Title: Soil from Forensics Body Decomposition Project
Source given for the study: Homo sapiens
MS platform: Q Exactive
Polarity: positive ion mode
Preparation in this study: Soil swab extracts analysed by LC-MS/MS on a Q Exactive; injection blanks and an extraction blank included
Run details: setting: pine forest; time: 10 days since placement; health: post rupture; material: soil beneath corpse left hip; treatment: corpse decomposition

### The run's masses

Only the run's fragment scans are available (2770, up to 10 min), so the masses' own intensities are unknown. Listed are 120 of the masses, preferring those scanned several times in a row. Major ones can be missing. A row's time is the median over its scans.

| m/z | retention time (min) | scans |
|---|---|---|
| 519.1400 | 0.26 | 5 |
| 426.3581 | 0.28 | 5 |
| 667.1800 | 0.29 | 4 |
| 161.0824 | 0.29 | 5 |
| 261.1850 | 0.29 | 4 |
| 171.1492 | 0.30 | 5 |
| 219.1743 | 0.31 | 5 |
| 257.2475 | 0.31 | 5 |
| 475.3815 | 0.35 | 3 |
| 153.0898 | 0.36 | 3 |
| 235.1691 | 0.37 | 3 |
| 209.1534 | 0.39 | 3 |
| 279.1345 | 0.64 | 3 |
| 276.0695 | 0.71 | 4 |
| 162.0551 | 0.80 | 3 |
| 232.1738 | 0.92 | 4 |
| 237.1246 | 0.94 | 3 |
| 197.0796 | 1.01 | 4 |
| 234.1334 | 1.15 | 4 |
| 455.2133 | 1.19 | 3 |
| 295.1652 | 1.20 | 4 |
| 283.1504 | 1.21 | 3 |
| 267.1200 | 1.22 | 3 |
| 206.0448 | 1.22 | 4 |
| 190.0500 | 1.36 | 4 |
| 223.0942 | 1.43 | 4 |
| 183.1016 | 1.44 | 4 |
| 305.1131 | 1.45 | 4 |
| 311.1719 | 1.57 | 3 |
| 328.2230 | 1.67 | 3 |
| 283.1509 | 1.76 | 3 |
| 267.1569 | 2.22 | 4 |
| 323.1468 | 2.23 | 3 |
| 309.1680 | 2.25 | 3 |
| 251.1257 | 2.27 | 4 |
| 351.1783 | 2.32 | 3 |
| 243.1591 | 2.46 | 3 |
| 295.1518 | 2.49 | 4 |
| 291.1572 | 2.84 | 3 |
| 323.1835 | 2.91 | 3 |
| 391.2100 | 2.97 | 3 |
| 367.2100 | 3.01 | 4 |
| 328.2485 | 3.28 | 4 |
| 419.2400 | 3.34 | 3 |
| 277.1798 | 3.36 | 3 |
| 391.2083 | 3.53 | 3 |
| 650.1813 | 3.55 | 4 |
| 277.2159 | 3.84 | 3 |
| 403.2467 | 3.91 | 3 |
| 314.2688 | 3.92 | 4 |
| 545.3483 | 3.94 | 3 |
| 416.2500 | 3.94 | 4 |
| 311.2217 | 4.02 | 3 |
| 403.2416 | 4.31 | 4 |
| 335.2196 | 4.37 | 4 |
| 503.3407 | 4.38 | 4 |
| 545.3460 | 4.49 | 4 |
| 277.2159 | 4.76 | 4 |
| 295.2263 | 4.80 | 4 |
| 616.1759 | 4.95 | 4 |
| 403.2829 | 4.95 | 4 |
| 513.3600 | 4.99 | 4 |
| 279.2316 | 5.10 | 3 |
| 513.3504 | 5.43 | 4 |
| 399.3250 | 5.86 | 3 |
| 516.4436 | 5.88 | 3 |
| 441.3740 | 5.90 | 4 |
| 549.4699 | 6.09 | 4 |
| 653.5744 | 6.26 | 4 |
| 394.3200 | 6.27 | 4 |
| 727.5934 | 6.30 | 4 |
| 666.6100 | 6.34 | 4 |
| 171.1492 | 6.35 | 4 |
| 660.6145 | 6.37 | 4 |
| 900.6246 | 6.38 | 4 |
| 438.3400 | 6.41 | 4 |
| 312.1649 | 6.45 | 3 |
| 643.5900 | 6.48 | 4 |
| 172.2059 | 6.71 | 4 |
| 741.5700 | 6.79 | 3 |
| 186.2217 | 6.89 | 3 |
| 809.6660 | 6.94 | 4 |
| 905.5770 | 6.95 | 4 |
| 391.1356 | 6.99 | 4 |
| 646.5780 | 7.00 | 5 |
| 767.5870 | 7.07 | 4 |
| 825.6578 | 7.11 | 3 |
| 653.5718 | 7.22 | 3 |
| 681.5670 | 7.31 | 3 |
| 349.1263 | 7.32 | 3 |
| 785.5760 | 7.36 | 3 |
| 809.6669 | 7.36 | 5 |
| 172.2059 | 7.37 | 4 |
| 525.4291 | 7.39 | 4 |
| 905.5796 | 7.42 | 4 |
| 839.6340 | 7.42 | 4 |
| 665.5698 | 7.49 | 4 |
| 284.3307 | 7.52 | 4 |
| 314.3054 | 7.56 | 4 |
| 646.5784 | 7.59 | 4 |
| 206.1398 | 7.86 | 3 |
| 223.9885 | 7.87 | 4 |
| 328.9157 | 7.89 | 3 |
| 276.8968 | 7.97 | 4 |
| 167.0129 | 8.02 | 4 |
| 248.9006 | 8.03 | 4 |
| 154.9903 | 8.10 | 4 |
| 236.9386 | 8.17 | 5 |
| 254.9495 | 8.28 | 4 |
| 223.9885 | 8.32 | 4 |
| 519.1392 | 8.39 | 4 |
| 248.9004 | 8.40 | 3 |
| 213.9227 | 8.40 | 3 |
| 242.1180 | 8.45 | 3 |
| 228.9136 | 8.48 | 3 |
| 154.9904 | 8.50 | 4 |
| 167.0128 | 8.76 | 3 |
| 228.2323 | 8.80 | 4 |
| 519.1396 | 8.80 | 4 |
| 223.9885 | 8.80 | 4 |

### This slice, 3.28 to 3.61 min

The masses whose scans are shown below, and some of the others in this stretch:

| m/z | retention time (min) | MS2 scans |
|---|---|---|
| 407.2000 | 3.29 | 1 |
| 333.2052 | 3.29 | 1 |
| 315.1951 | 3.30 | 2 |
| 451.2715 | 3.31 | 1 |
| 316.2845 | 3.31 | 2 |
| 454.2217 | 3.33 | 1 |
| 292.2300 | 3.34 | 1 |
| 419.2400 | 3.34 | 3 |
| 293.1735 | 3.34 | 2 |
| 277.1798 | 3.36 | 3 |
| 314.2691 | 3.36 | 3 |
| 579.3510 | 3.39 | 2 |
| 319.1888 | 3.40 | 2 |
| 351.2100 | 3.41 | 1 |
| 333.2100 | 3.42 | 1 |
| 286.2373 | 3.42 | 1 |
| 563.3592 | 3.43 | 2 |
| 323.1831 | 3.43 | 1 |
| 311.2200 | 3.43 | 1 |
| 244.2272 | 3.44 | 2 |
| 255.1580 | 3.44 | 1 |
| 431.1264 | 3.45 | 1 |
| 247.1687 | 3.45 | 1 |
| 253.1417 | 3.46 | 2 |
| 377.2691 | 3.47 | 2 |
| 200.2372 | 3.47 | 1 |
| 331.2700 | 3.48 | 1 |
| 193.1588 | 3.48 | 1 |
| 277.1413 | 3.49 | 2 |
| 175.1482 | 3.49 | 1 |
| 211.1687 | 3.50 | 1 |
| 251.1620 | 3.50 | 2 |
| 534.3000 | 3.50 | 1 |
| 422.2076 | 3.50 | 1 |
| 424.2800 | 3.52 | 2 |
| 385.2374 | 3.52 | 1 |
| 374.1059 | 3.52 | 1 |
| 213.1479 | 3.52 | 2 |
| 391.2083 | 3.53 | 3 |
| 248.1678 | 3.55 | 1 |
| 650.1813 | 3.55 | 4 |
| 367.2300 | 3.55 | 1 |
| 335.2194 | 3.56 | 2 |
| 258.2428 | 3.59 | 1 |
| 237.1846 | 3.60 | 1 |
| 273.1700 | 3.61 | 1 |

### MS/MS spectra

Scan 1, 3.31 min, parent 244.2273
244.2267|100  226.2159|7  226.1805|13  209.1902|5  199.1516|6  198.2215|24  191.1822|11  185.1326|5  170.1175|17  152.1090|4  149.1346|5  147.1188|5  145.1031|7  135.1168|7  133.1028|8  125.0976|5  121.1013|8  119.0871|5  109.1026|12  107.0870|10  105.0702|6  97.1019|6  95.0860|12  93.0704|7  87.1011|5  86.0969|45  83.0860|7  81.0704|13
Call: Composition C14H30NO2+; not identified further.
Peaks:
81.0704 C6H9+
83.0860 C6H11+
86.0969 C5H12N+
93.0704 C7H9+
95.0860 C7H11+
97.1019 C7H13+
105.0702 C8H9+
198.2215 C13H28N+ loss of CH2O2
209.1902 C14H25O+ loss of H2O + NH3
226.2159 C14H28NO+ loss of H2O
244.2267 C14H30NO2+ (precursor)

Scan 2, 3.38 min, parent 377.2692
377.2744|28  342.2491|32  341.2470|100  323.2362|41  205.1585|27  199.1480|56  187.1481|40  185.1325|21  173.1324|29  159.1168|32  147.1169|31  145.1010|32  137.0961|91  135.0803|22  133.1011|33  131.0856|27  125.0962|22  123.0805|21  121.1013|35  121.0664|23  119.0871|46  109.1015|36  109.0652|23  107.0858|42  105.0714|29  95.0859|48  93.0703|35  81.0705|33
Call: Likely formula C23H36O4 ([M+H]+, ion C23H37O4+).
Peaks:
81.0705 C6H9+
93.0703 C7H9+
95.0859 C7H11+
107.0858 C8H11+
109.0652 C7H9O+
109.1015 C8H13+
123.0805 C8H11O+
125.0962 C8H13O+
131.0856 C10H11+
135.0803 C9H11O+
137.0961 C9H13O+
173.1324 C13H17+
185.1325 C14H17+
187.1481 C14H19+
199.1480 C15H19+
205.1585 C14H21O+
323.2362 C23H31O+ loss of 3 H2O
341.2470 C23H33O2+ loss of 2 H2O

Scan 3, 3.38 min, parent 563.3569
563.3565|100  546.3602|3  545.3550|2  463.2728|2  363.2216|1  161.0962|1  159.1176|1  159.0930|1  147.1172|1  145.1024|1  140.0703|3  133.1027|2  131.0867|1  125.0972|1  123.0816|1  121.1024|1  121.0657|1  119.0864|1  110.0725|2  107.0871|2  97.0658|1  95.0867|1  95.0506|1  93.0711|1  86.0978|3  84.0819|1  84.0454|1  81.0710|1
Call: Small ions: 131.0867 C10H11+, 125.0972 C8H13O+, 123.0816 C8H11O+, 121.0657 C8H9O+, 119.0864 C9H11+, 97.0658 C6H9O+, 95.0867 C7H11+, 93.0711 C7H9+, 84.0819 C5H10N+, 84.0454 C4H6NO+, 81.0710 C6H9+.

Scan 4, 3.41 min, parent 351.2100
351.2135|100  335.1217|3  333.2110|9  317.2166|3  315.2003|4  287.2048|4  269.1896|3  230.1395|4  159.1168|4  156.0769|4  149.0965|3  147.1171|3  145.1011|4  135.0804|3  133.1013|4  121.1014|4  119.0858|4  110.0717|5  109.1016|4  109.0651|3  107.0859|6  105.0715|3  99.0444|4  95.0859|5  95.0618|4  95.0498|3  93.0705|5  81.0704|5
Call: Small ions: 119.0858 C9H11+, 109.1016 C8H13+, 107.0859 C8H11+, 95.0859 C7H11+, 95.0498 C6H7O+, 93.0705 C7H9+, 81.0704 C6H9+.

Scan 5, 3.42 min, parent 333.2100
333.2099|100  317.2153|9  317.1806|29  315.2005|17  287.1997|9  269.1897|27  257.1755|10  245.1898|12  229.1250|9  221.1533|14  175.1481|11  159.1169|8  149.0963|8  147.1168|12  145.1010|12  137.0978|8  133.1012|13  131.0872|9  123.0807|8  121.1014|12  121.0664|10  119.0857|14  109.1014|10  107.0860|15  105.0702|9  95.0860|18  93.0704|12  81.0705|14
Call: Mass differences fit H2O to 315.2005. Small ions: 119.0857 C9H11+, 109.1014 C8H13+, 107.0860 C8H11+, 105.0702 C8H9+, 95.0860 C7H11+, 93.0704 C7H9+, 81.0705 C6H9+.

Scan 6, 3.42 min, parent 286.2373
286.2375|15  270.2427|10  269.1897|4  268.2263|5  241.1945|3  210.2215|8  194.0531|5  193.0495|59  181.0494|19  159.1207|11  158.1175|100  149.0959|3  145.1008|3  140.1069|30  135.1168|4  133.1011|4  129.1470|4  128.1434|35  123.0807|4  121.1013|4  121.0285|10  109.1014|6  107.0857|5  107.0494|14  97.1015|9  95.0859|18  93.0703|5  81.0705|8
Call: Likely formula C16H31NO3 ([M+H]+, ion C16H32NO3+).
Peaks:
81.0705 C6H9+
93.0703 C7H9+
95.0859 C7H11+
97.1015 C7H13+
107.0494 C7H7O+
107.0857 C8H11+
109.1014 C8H13+
123.0807 C8H11O+
128.1434 C8H18N+
140.1069 C8H14NO+
158.1175 C8H16NO2+
210.2215 C14H28N+ loss of C2H4O3
268.2263 C16H30NO2+ loss of H2O
286.2375 C16H32NO3+ (precursor)

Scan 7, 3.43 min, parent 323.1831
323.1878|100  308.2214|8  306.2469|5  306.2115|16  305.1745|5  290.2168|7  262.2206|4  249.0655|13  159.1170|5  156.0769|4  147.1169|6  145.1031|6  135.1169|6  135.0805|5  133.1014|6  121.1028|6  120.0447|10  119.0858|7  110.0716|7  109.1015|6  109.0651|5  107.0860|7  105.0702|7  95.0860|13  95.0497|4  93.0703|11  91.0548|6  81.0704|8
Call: Mass differences fit H2O to 305.1745. Small ions: 119.0858 C9H11+, 109.1015 C8H13+, 107.0860 C8H11+, 105.0702 C8H9+, 95.0860 C7H11+, 95.0497 C6H7O+, 93.0703 C7H9+, 91.0548 C7H7+, 81.0704 C6H9+.

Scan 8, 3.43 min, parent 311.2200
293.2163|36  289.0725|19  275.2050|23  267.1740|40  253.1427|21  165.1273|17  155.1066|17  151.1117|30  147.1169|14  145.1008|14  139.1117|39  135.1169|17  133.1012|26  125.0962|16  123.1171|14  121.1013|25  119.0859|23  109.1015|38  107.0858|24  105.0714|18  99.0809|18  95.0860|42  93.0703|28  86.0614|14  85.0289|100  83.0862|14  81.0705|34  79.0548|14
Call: Composition C18H31O4+; not identified further.
Peaks:
79.0548 C6H7+
81.0705 C6H9+
83.0862 C6H11+
85.0289 C4H5O2+
93.0703 C7H9+
95.0860 C7H11+
99.0809 C6H11O+
107.0858 C8H11+
109.1015 C8H13+
119.0859 C9H11+
123.1171 C9H15+
125.0962 C8H13O+
139.1117 C9H15O+
151.1117 C10H15O+
155.1066 C9H15O2+
165.1273 C11H17O+
253.1427 C14H21O4+ loss of C4H10

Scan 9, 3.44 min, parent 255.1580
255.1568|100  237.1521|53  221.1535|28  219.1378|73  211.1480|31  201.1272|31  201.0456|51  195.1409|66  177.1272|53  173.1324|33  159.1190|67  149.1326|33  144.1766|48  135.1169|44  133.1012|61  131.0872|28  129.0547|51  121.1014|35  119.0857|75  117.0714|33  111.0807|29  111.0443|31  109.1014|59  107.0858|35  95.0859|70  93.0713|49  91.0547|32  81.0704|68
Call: Mass differences fit 2 H2O to 219.1378, 3 H2O to 201.1272, C6H10O4 to 109.1014. Small ions: 149.1326 C11H17+, 119.0857 C9H11+, 109.1014 C8H13+, 107.0858 C8H11+, 95.0859 C7H11+, 91.0547 C7H7+, 81.0704 C6H9+.

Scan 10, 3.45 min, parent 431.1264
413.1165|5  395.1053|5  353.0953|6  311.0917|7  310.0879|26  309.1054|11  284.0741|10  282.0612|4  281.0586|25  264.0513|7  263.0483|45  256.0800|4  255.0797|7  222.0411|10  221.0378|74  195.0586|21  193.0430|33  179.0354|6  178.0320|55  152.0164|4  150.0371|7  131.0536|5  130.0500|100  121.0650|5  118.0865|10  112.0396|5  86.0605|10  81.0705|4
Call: Formula candidates: C21H23N2O6S+, score 0.54. The first would be C21H22N2O6S as [M+H]+. Assuming C21H23N2O6S+: fragments: 413.1165 C21H21N2O5S+, 395.1053 C21H19N2O4S+, 353.0953 C19H17N2O3S+, 309.1054 C18H17N2OS+, 284.0741 C16H14NO2S+, 195.0586 C9H11N2OS+, 193.0430 C9H9N2OS+, 178.0320 C9H8NOS+, 152.0164 C7H6NOS+, 150.0371 C8H8NS+, 130.0500 C5H8NO3+, 121.0650 C8H9O+, 118.0865 C5H12NO2+, 112.0396 C5H6NO2+, 86.0605 C4H8NO+.

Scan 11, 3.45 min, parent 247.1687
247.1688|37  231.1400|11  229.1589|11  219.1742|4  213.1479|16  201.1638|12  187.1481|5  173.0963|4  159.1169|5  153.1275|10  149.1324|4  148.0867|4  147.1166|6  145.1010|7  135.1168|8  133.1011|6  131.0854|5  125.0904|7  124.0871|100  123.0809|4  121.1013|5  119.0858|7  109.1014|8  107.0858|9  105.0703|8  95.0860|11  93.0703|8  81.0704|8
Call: Composition C16H23O2+; not identified further.

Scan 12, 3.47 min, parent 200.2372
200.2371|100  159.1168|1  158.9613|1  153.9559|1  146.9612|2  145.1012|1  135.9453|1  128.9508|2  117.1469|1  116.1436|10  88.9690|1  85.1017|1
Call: Composition C13H30N+; not identified further.
Peaks:
85.1017 C6H13+
116.1436 C7H18N+ loss of C6H12
200.2371 C13H30N+ (precursor)

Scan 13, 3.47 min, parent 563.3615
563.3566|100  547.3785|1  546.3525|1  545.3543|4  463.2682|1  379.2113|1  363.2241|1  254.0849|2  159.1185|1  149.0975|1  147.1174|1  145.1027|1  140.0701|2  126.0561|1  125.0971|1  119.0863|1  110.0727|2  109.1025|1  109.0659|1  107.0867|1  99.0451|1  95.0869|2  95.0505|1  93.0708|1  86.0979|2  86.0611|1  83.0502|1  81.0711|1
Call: Mass differences fit H2O to 545.3543. Small ions: 126.0561 C6H8NO2+, 125.0971 C8H13O+, 119.0863 C9H11+, 109.0659 C7H9O+, 107.0867 C8H11+, 99.0451 C5H7O2+, 93.0708 C7H9+, 86.0611 C4H8NO+, 83.0502 C5H7O+, 81.0711 C6H9+.

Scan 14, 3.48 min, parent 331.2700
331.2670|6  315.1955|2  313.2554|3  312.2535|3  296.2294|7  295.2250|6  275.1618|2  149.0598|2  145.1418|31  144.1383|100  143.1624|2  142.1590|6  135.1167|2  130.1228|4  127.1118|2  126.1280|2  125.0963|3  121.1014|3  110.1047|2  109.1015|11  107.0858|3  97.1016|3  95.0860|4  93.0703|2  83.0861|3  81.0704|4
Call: Small ions: 142.1590 C9H20N+, 109.1015 C8H13+.

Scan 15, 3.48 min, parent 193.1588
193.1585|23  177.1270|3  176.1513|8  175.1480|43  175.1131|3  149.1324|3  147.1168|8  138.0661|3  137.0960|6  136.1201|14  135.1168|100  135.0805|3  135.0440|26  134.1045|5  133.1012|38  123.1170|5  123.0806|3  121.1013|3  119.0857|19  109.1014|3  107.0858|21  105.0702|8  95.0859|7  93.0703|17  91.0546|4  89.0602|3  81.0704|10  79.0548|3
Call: Composition C13H21O+; not identified further.
Peaks:
81.0704 C6H9+
91.0546 C7H7+
93.0703 C7H9+
95.0859 C7H11+ loss of C6H10O
105.0702 C8H9+ loss of C5H12O
107.0858 C8H11+ loss of C5H10O
119.0857 C9H11+ loss of C4H10O
123.1170 C9H15+ loss of C4H6O
137.0960 C9H13O+ loss of C4H8
175.1480 C13H19+ loss of H2O
193.1585 C13H21O+ (precursor)

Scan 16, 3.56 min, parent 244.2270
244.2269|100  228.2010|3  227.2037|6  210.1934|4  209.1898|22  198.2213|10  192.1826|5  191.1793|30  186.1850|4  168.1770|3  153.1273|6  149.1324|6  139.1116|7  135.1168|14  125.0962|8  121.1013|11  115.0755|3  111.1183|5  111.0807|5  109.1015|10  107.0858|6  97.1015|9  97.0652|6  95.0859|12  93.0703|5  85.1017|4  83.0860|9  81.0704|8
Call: Composition C14H30NO2+; not identified further.
Ranked candidates for C14H29NO2 [M+H]+:
3-hydroxytetradecanamide, CCCCCCCCCCCC(O)CC(N)=O 0.20
none of these 0.80
Peaks:
81.0704 C6H9+
83.0860 C6H11+
85.1017 C6H13+
93.0703 C7H9+
95.0859 C7H11+
97.0652 C6H9O+
97.1015 C7H13+
107.0858 C8H11+
109.1015 C8H13+
111.0807 C7H11O+
115.0755 C6H11O2+
125.0962 C8H13O+
149.1324 C11H17+
186.1850 C11H24NO+ loss of C3H6O
191.1793 C14H23+ loss of 2 H2O + NH3
198.2213 C13H28N+ loss of CH2O2
209.1898 C14H25O+ loss of H2O + NH3
244.2269 C14H30NO2+ (precursor)

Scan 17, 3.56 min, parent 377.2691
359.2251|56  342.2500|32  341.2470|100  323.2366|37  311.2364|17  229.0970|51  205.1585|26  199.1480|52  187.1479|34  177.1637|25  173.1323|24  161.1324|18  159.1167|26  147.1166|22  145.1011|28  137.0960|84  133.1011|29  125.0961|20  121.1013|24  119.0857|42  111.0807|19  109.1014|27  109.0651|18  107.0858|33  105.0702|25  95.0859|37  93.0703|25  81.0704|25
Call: Likely formula C23H36O4 ([M+H]+, ion C23H37O4+).
Peaks:
81.0704 C6H9+
93.0703 C7H9+
95.0859 C7H11+
105.0702 C8H9+
107.0858 C8H11+
109.0651 C7H9O+
109.1014 C8H13+
111.0807 C7H11O+
119.0857 C9H11+
125.0961 C8H13O+
137.0960 C9H13O+
161.1324 C12H17+
173.1323 C13H17+
177.1637 C13H21+
187.1479 C14H19+
199.1480 C15H19+
205.1585 C14H21O+
311.2364 C22H31O+
323.2366 C23H31O+ loss of 3 H2O
341.2470 C23H33O2+ loss of 2 H2O

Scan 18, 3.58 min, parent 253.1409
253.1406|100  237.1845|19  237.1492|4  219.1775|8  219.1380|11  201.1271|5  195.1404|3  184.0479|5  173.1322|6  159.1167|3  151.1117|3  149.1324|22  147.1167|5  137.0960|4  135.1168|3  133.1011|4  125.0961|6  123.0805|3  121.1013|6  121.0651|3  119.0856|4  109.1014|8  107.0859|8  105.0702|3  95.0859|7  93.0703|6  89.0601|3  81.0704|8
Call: Best ion formula, uncertain: C12H22NaO4+.
Peaks:
81.0704 C6H9+
89.0601 C4H9O2+
93.0703 C7H9+
95.0859 C7H11+
105.0702 C8H9+
107.0859 C8H11+
109.1014 C8H13+
119.0856 C9H11+
121.0651 C8H9O+
123.0805 C8H11O+
125.0961 C8H13O+
137.0960 C9H13O+
149.1324 C11H17+
151.1117 C10H15O+
253.1406 C12H22NaO4+ (precursor)

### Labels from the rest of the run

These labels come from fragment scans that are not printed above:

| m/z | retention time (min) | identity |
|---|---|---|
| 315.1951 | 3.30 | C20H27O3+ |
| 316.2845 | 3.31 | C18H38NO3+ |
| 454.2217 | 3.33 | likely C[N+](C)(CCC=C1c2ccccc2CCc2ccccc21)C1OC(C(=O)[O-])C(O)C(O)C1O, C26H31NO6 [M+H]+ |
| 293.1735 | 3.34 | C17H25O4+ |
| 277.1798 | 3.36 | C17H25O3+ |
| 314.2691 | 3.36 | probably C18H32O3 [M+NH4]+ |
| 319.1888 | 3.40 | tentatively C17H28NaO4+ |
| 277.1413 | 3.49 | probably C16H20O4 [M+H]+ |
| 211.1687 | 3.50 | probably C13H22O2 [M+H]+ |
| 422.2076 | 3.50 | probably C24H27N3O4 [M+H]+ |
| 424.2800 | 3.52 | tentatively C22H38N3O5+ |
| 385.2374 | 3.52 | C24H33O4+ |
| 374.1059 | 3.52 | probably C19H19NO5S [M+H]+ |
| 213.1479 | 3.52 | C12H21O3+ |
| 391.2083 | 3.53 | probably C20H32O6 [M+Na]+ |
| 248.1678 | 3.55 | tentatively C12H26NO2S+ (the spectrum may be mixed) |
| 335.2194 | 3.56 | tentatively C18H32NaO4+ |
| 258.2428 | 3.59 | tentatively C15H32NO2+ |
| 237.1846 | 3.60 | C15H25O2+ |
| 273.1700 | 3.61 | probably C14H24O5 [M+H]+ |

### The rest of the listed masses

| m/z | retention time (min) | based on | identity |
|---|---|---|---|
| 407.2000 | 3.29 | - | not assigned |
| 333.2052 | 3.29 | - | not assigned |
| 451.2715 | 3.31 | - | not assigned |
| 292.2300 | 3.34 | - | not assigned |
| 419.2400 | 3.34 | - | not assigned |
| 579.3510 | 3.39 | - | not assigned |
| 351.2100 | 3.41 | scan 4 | not assigned |
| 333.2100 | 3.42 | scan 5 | not assigned |
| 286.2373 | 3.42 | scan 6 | probably C16H31NO3 [M+H]+ |
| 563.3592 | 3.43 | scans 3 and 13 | not assigned |
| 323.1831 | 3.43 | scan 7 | not assigned |
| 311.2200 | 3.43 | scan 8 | C18H31O4+ |
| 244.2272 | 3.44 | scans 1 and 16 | C14H30NO2+ |
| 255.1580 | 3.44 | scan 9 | not assigned |
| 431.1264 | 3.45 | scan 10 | not assigned |
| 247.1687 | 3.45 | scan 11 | probably C16H23O2+ |
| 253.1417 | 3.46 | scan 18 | tentatively C12H22NaO4+ |
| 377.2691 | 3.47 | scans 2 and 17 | probably C23H36O4 [M+H]+ |
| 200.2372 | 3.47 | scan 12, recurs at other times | C13H30N+ (perhaps background, or a peak's tail) |
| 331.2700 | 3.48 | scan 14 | not assigned |
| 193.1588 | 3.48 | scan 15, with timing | probably [M+H-H2O]+ of the molecule that gives 211.1687 (C13H22O2) |
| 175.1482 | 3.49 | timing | probably [M+H-2H2O]+ of the molecule that gives 211.1687 (C13H22O2) |
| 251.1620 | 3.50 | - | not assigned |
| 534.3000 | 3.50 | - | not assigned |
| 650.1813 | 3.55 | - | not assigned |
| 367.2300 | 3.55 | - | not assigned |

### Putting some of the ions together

- At 3.50 min, 3 masses probably come from one molecule, C13H22O2: 211.1687 [M+H]+, 193.1588 [M+H-H2O]+ and 175.1482 [M+H-2H2O]+.